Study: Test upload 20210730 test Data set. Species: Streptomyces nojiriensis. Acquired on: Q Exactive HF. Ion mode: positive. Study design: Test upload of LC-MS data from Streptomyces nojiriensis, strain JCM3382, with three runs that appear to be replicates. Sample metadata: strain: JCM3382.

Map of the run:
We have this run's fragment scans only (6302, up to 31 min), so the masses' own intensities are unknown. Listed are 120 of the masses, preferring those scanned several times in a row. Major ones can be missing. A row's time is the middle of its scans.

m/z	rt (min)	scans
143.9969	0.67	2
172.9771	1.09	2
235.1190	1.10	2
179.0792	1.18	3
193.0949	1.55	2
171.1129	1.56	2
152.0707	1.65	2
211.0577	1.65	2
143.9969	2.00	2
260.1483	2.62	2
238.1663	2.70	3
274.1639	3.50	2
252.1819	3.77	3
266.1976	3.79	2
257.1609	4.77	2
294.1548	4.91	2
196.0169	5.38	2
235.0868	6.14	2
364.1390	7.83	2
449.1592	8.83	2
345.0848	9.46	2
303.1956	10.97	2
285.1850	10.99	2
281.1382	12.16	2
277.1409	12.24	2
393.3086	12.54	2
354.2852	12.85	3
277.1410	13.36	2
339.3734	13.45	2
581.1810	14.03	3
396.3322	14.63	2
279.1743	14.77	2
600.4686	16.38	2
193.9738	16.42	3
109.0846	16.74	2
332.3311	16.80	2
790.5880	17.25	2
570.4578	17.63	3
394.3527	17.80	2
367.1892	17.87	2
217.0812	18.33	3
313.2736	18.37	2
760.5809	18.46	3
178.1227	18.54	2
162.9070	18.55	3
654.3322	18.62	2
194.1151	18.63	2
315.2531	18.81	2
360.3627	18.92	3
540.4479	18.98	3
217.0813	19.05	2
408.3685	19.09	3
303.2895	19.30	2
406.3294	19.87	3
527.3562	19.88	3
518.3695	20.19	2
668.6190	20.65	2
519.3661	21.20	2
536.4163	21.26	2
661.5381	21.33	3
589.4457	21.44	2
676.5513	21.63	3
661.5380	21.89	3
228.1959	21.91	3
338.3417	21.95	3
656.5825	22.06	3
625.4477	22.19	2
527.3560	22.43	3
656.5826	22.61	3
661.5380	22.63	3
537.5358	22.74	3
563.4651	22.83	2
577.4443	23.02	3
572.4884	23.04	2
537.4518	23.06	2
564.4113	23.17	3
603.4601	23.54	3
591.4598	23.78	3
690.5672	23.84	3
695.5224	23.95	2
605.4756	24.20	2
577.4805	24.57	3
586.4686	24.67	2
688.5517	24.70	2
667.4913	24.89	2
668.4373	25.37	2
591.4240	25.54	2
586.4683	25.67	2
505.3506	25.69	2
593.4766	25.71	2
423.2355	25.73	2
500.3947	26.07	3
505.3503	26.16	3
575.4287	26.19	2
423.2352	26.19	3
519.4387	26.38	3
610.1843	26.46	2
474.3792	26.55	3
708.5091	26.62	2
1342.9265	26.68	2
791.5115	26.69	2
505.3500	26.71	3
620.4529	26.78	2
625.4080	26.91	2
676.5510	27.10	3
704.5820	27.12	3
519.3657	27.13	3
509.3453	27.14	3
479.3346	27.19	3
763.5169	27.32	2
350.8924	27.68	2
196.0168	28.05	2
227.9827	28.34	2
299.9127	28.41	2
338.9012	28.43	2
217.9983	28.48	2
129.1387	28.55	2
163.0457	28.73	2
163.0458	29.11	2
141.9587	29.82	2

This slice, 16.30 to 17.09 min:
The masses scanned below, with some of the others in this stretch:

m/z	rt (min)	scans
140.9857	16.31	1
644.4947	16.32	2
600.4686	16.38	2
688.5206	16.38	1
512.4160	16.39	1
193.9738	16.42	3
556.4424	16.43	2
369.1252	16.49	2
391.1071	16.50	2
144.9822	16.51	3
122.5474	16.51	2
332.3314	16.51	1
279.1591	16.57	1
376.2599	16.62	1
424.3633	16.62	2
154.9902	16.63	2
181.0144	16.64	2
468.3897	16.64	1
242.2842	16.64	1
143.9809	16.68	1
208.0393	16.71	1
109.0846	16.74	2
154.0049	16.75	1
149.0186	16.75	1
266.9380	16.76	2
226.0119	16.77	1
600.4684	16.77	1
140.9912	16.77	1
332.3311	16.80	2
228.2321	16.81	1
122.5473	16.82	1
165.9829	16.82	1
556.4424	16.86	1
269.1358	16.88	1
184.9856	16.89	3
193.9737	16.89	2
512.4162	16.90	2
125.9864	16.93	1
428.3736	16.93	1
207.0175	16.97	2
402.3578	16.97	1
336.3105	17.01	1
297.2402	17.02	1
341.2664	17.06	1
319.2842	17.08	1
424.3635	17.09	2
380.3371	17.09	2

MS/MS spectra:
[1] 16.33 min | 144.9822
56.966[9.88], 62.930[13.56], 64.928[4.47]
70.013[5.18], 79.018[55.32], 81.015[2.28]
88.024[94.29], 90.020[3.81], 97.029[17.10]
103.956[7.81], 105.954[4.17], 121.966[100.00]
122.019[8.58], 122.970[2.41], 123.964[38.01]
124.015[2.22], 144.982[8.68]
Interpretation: Unassigned.

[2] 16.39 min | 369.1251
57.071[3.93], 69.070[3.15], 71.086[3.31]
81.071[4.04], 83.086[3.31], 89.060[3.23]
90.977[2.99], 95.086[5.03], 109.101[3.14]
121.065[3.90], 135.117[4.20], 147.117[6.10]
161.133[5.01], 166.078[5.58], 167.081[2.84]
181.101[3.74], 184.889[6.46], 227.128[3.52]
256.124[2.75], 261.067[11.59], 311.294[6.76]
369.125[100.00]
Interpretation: Tentative composition C21H22O4P+. The call may need more than this one scan. Estimated probability 0.62.
Candidates for C21H21O4P [M+H]+, with the chance of each: Tri-o-tolyl phosphate, Cc1ccccc1OP(=O)(Oc1ccccc1C)Oc1ccccc1C, p=22%; Tris(4-methylphenyl) phosphate, Cc1ccc(OP(=O)(Oc2ccc(C)cc2)Oc2ccc(C)cc2)cc1, p=18%; Tri-m-Tolyl Phosphate, Cc1cccc(OP(=O)(Oc2cccc(C)c2)Oc2cccc(C)c2)c1, p=6%; not listed, p=54%
Peak formulas, by exact mass: 57.071: C4H9+; 69.070: C5H9+; 71.086: C5H11+; 81.071: C6H9+; 83.086: C6H11+; 95.086: C7H11+; 109.101: C8H13+; 121.065: C8H9O+; 135.117: C10H15+; 147.117: C11H15+; 161.133: C12H17+; 166.078: C13H10+•; 181.101: C14H13+; 256.124: C20H16+•; 261.067: C14H14O3P+; 369.125: precursor

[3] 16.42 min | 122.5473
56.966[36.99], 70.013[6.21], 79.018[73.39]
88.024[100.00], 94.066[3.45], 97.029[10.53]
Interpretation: Unknown.

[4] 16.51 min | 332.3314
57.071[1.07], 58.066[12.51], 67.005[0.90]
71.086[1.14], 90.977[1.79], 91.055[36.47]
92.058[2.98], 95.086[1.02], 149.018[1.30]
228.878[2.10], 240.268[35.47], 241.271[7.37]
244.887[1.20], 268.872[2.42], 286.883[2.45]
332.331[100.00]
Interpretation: Benzyl-dimethyl-tetradecylammonium, CCCCCCCCCCCCCC[N+](C)(C)Cc1ccccc1 or a close isomer (C23H42N, [M]+). Estimated probability 0.96. Likely class: Benzene and substituted derivatives.
Peak formulas, by exact mass: 58.066: C3H8N+; 91.055: C7H7+; 240.268: C16H34N+ (loss of C7H8); 332.331: precursor

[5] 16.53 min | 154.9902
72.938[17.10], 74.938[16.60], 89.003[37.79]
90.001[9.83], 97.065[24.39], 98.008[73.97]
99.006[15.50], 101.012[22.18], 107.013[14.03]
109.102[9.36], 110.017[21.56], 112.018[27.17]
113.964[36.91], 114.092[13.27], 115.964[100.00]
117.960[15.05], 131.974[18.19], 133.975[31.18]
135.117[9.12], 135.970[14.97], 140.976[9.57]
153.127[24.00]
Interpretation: Not annotated.

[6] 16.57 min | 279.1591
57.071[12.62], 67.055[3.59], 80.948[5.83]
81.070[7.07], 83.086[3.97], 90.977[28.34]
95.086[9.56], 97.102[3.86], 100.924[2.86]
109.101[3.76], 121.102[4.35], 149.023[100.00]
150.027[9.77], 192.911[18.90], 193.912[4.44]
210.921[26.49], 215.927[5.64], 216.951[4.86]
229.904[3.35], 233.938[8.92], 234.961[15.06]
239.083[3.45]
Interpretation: Tentatively Dibutyl phthalate, CCCCOC(=O)c1ccccc1C(=O)OCCCC or a related isomer (C16H22O4, [M+H]+). Estimated probability 0.55. Likely class: Benzene and substituted derivatives.
Candidates for C16H22O4 [M+H]+, with the chance of each: Dibutyl phthalate, CCCCOC(=O)c1ccccc1C(=O)OCCCC, p=24%; Octyl hydrogen phthalate, CCCCCCCCOC(=O)c1ccccc1C(=O)O, p=3%; not listed, p=73%
Peak formulas, by exact mass: 57.071: C4H9+; 81.070: C6H9+; 95.086: C7H11+; 121.102: C9H13+; 149.023: C8H5O3+

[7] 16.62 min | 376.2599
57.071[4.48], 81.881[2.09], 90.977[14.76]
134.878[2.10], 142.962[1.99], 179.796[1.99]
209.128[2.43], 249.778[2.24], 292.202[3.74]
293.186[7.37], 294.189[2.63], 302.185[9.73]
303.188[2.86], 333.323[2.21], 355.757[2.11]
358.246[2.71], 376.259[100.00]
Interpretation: Tentative composition C21H34N3O3+. The call may need more than this one scan.

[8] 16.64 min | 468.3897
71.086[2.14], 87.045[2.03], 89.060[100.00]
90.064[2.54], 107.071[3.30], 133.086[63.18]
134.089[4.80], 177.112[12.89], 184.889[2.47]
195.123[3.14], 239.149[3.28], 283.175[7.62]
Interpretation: C24H54NO7+; most likely C24H50O7 as [M+NH4]+. No structure assigned. Estimated probability 0.88. Likely class: Organooxygen compounds.
Candidates for C24H50O7 [M+NH4]+, with the chance of each: Hexaethylene glycol monododecyl ether, CCCCCCCCCCCCOCCOCCOCCOCCOCCOCCO, p=15%; CCCCCCCCCCC(C)OCCOCCOCCOCCOCCOCCO (in silico), p=5%; CCCCCCCC(CCCC)OCCOCCOCCOCCOCCOCCO, p=4%; not listed, p=76%

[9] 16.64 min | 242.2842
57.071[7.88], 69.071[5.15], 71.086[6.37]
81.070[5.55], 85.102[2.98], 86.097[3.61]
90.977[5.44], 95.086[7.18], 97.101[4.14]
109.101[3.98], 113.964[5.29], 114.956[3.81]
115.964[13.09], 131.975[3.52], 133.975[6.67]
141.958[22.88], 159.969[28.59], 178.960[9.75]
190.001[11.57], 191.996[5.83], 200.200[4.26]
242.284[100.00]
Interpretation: Tentative composition C16H36N+. The call may need more than this one scan.

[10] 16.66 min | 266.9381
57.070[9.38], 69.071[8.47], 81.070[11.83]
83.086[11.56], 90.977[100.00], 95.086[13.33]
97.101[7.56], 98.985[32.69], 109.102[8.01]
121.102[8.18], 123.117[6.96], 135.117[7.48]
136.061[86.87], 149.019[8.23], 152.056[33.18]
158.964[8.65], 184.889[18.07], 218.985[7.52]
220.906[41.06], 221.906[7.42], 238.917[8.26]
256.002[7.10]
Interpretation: Fragments with one fitting formula: 57.070 C4H9+.

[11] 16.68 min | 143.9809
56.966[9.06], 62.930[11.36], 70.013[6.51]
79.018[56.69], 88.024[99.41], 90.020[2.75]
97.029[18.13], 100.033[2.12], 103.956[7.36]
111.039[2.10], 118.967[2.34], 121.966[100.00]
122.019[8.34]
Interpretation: No annotation.

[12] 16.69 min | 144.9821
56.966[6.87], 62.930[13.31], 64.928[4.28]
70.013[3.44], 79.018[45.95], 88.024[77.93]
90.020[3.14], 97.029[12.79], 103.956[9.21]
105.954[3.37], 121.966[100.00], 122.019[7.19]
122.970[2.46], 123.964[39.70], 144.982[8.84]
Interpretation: Unknown.

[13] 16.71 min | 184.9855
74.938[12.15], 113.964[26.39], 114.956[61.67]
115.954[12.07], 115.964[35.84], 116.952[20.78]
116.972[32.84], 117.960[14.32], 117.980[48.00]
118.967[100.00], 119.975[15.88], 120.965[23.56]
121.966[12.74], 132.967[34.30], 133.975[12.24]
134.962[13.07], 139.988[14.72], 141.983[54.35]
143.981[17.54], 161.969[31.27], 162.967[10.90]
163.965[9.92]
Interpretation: Likely inorganic or metal-containing ion. Estimated probability 0.80.

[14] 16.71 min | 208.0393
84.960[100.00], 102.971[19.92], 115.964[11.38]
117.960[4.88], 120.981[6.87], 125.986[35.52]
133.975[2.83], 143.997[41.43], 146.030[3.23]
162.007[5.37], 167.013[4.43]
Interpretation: Probably not a sample metabolite as such: calcium adduct ion, CaC7H10N3O2+. Estimated probability 0.80.

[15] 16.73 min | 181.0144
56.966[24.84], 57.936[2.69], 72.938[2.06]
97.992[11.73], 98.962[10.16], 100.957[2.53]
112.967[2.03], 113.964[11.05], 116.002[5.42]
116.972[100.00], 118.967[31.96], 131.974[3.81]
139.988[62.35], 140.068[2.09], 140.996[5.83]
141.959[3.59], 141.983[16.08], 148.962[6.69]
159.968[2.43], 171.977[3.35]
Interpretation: Likely inorganic or metal-containing ion. Estimated probability 0.80.

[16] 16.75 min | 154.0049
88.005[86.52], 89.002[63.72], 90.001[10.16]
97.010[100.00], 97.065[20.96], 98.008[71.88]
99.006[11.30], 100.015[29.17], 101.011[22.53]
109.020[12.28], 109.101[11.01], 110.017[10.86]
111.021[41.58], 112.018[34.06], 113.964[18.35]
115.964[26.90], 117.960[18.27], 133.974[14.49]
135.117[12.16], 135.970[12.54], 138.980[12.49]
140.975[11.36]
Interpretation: Not annotated.

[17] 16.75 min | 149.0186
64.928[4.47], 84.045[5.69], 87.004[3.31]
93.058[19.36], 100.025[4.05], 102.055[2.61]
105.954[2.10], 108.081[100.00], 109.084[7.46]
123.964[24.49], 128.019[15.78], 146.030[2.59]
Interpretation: Not annotated.

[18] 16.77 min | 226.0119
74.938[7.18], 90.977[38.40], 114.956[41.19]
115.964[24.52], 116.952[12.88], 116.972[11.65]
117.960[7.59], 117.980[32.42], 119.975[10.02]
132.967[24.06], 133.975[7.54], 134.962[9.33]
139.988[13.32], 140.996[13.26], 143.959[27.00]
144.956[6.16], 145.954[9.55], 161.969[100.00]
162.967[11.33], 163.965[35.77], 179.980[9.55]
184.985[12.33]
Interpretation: Likely inorganic or metal-containing ion. Estimated probability 0.80.

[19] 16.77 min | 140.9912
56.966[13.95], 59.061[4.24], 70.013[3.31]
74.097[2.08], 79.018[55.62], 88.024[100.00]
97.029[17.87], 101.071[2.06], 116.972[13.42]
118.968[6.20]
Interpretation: No annotation.

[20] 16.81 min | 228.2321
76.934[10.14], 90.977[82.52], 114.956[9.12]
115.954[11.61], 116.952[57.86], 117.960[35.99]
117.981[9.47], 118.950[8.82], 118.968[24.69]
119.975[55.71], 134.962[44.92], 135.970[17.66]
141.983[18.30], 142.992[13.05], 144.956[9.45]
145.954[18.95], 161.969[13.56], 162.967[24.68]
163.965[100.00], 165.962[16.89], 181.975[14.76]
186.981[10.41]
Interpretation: Likely inorganic or metal-containing ion. Estimated probability 0.80.

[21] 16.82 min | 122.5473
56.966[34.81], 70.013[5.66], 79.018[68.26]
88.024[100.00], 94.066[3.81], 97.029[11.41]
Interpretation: Unknown.

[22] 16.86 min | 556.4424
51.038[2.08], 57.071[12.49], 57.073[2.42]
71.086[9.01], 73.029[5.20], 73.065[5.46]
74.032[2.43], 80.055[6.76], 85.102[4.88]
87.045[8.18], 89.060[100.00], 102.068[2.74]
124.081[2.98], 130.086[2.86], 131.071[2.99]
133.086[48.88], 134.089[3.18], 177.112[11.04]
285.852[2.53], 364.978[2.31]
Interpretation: Likely Octaethylene glycol monododecyl ether, CCCCCCCCCCCCOCCOCCOCCOCCOCCOCCOCCOCCO or a close isomer (C28H58O9, [M+NH4]+). Estimated probability 0.73. Likely class: Organooxygen compounds.
Peak formulas, by exact mass: 57.071: C4H9+; 71.086: C5H11+; 73.029: C3H5O2+; 73.065: C4H9O+; 85.102: C6H13+; 87.045: C4H7O2+; 89.060: C4H9O2+; 133.086: C6H13O3+; 177.112: C8H17O4+

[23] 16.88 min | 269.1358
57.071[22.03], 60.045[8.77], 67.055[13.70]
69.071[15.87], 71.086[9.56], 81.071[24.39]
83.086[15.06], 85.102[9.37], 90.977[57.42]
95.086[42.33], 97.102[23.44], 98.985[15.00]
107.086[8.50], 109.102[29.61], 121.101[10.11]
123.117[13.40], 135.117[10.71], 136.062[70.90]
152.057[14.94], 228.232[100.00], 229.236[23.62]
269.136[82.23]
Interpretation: Fragments with one fitting formula: 136.062 C5H6N5+, 123.117 C9H15+, 109.102 C8H13+, 107.086 C8H11+, 97.102 C7H13+, 95.086 C7H11+, 83.086 C6H11+, 81.071 C6H9+, 60.045 C2H6NO+. Possible markers: 136.062 (protonated adenine).

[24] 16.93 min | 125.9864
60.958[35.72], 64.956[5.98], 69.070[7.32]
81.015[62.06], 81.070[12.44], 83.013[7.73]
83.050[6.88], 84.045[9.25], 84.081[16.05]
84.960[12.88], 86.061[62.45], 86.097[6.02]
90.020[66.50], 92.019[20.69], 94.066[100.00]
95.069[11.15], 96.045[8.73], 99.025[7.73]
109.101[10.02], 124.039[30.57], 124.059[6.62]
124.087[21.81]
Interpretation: No confident match or formula.

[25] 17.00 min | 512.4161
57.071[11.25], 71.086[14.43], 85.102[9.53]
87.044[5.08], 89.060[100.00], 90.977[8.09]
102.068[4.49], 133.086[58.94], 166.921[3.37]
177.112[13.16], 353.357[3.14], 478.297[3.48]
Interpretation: C26H58NO8+; most likely C26H54O8 as [M+NH4]+. No structure assigned. Estimated probability 0.92. Likely class: Organooxygen compounds.
Candidates for C26H54O8 [M+NH4]+, with the chance of each: Dodecylheptaglycol, CCCCCCCCCCCCOCCOCCOCCOCCOCCOCCOCCO, p=32%; CCCCCCCCCCC(C)OCCOCCOCCOCCOCCOCCOCCO (in silico), p=4%; not listed, p=64%
Peak formulas, by exact mass: 57.071: C4H9+; 71.086: C5H11+; 85.102: C6H13+; 87.044: C4H7O2+; 89.060: C4H9O2+; 133.086: C6H13O3+; 177.112: C8H17O4+

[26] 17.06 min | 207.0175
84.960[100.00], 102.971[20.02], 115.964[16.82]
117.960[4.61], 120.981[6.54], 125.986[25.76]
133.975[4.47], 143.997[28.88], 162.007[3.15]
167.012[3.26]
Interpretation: Likely inorganic or metal-containing ion. Estimated probability 0.80.

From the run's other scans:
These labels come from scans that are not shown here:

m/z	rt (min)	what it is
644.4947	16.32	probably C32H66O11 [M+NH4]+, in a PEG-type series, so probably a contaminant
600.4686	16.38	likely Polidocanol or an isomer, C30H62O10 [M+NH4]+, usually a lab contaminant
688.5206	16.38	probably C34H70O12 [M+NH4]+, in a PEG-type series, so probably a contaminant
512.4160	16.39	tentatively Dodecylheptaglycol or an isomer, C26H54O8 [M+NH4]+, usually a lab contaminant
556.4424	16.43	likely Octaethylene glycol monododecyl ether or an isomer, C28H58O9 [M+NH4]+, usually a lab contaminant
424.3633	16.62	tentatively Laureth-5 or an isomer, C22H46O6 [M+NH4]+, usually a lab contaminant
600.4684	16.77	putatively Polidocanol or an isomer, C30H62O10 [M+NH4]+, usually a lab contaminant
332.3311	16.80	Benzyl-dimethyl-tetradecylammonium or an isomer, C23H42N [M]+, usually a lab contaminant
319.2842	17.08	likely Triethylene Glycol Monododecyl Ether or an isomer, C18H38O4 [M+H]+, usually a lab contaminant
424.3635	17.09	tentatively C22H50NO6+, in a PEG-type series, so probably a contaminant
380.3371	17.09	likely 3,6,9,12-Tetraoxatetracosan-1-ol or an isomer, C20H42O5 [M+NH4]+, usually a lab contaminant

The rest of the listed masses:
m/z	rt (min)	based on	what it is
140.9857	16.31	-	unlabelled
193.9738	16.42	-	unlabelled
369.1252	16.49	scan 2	tentatively C21H22O4P+
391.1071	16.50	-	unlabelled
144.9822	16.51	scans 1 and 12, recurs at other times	unlabelled (perhaps background, or a peak's tail)
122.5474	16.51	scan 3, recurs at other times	unlabelled (perhaps background, or a peak's tail)
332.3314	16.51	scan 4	Benzyl-dimethyl-tetradecylammonium or an isomer, C23H42N [M]+, usually a lab contaminant
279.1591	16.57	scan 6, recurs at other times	tentatively Dibutyl phthalate or an isomer, C16H22O4 [M+H]+, usually a lab contaminant (perhaps background, or a peak's tail)
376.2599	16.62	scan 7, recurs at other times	tentatively C21H34N3O3+ (perhaps background, or a peak's tail)
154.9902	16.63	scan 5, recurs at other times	unlabelled (perhaps background, or a peak's tail)
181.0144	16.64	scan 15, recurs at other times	probably an inorganic or metal-containing ion (perhaps background, or a peak's tail)
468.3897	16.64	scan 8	probably C24H50O7 [M+NH4]+, in a PEG-type series, so probably a contaminant
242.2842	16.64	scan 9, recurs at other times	tentatively C16H36N+ (perhaps background, or a peak's tail)
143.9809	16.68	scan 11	unlabelled
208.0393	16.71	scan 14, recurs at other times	probably a calcium adduct ion (perhaps background, or a peak's tail)
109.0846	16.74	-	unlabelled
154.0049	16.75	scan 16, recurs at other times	unlabelled (perhaps background, or a peak's tail)
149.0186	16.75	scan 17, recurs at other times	unlabelled (perhaps background, or a peak's tail)
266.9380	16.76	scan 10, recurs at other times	unlabelled (perhaps background, or a peak's tail)
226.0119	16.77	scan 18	probably an inorganic or metal-containing ion
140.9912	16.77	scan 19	unlabelled
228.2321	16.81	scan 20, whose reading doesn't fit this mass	unlabelled
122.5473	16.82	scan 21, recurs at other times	unlabelled (perhaps background, or a peak's tail)
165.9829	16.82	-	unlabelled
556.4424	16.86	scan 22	likely Octaethylene glycol monododecyl ether or an isomer, C28H58O9 [M+NH4]+, usually a lab contaminant
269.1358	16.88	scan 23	unlabelled
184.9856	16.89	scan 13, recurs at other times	probably an inorganic or metal-containing ion (perhaps background, or a peak's tail)
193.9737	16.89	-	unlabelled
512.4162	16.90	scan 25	probably C26H54O8 [M+NH4]+, in a PEG-type series, so probably a contaminant
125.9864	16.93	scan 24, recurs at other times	unlabelled (perhaps background, or a peak's tail)
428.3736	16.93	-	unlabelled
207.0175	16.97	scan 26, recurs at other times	probably an inorganic or metal-containing ion (perhaps background, or a peak's tail)
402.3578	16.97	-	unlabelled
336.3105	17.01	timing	probably [M+NH4]+ of the molecule that gives 319.2842 (likely Triethylene Glycol Monododecyl Ether or an isomer), usually a lab contaminant
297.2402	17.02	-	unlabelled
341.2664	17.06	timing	probably [M+Na]+ of the molecule that gives 319.2842 (likely Triethylene Glycol Monododecyl Ether or an isomer), usually a lab contaminant

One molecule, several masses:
- At 17.08 min, 3 masses probably come from one molecule, likely Triethylene Glycol Monododecyl Ether or an isomer (C18H38O4), usually a lab contaminant: 319.2842 [M+H]+, 341.2664 [M+Na]+ and 336.3105 [M+NH4]+.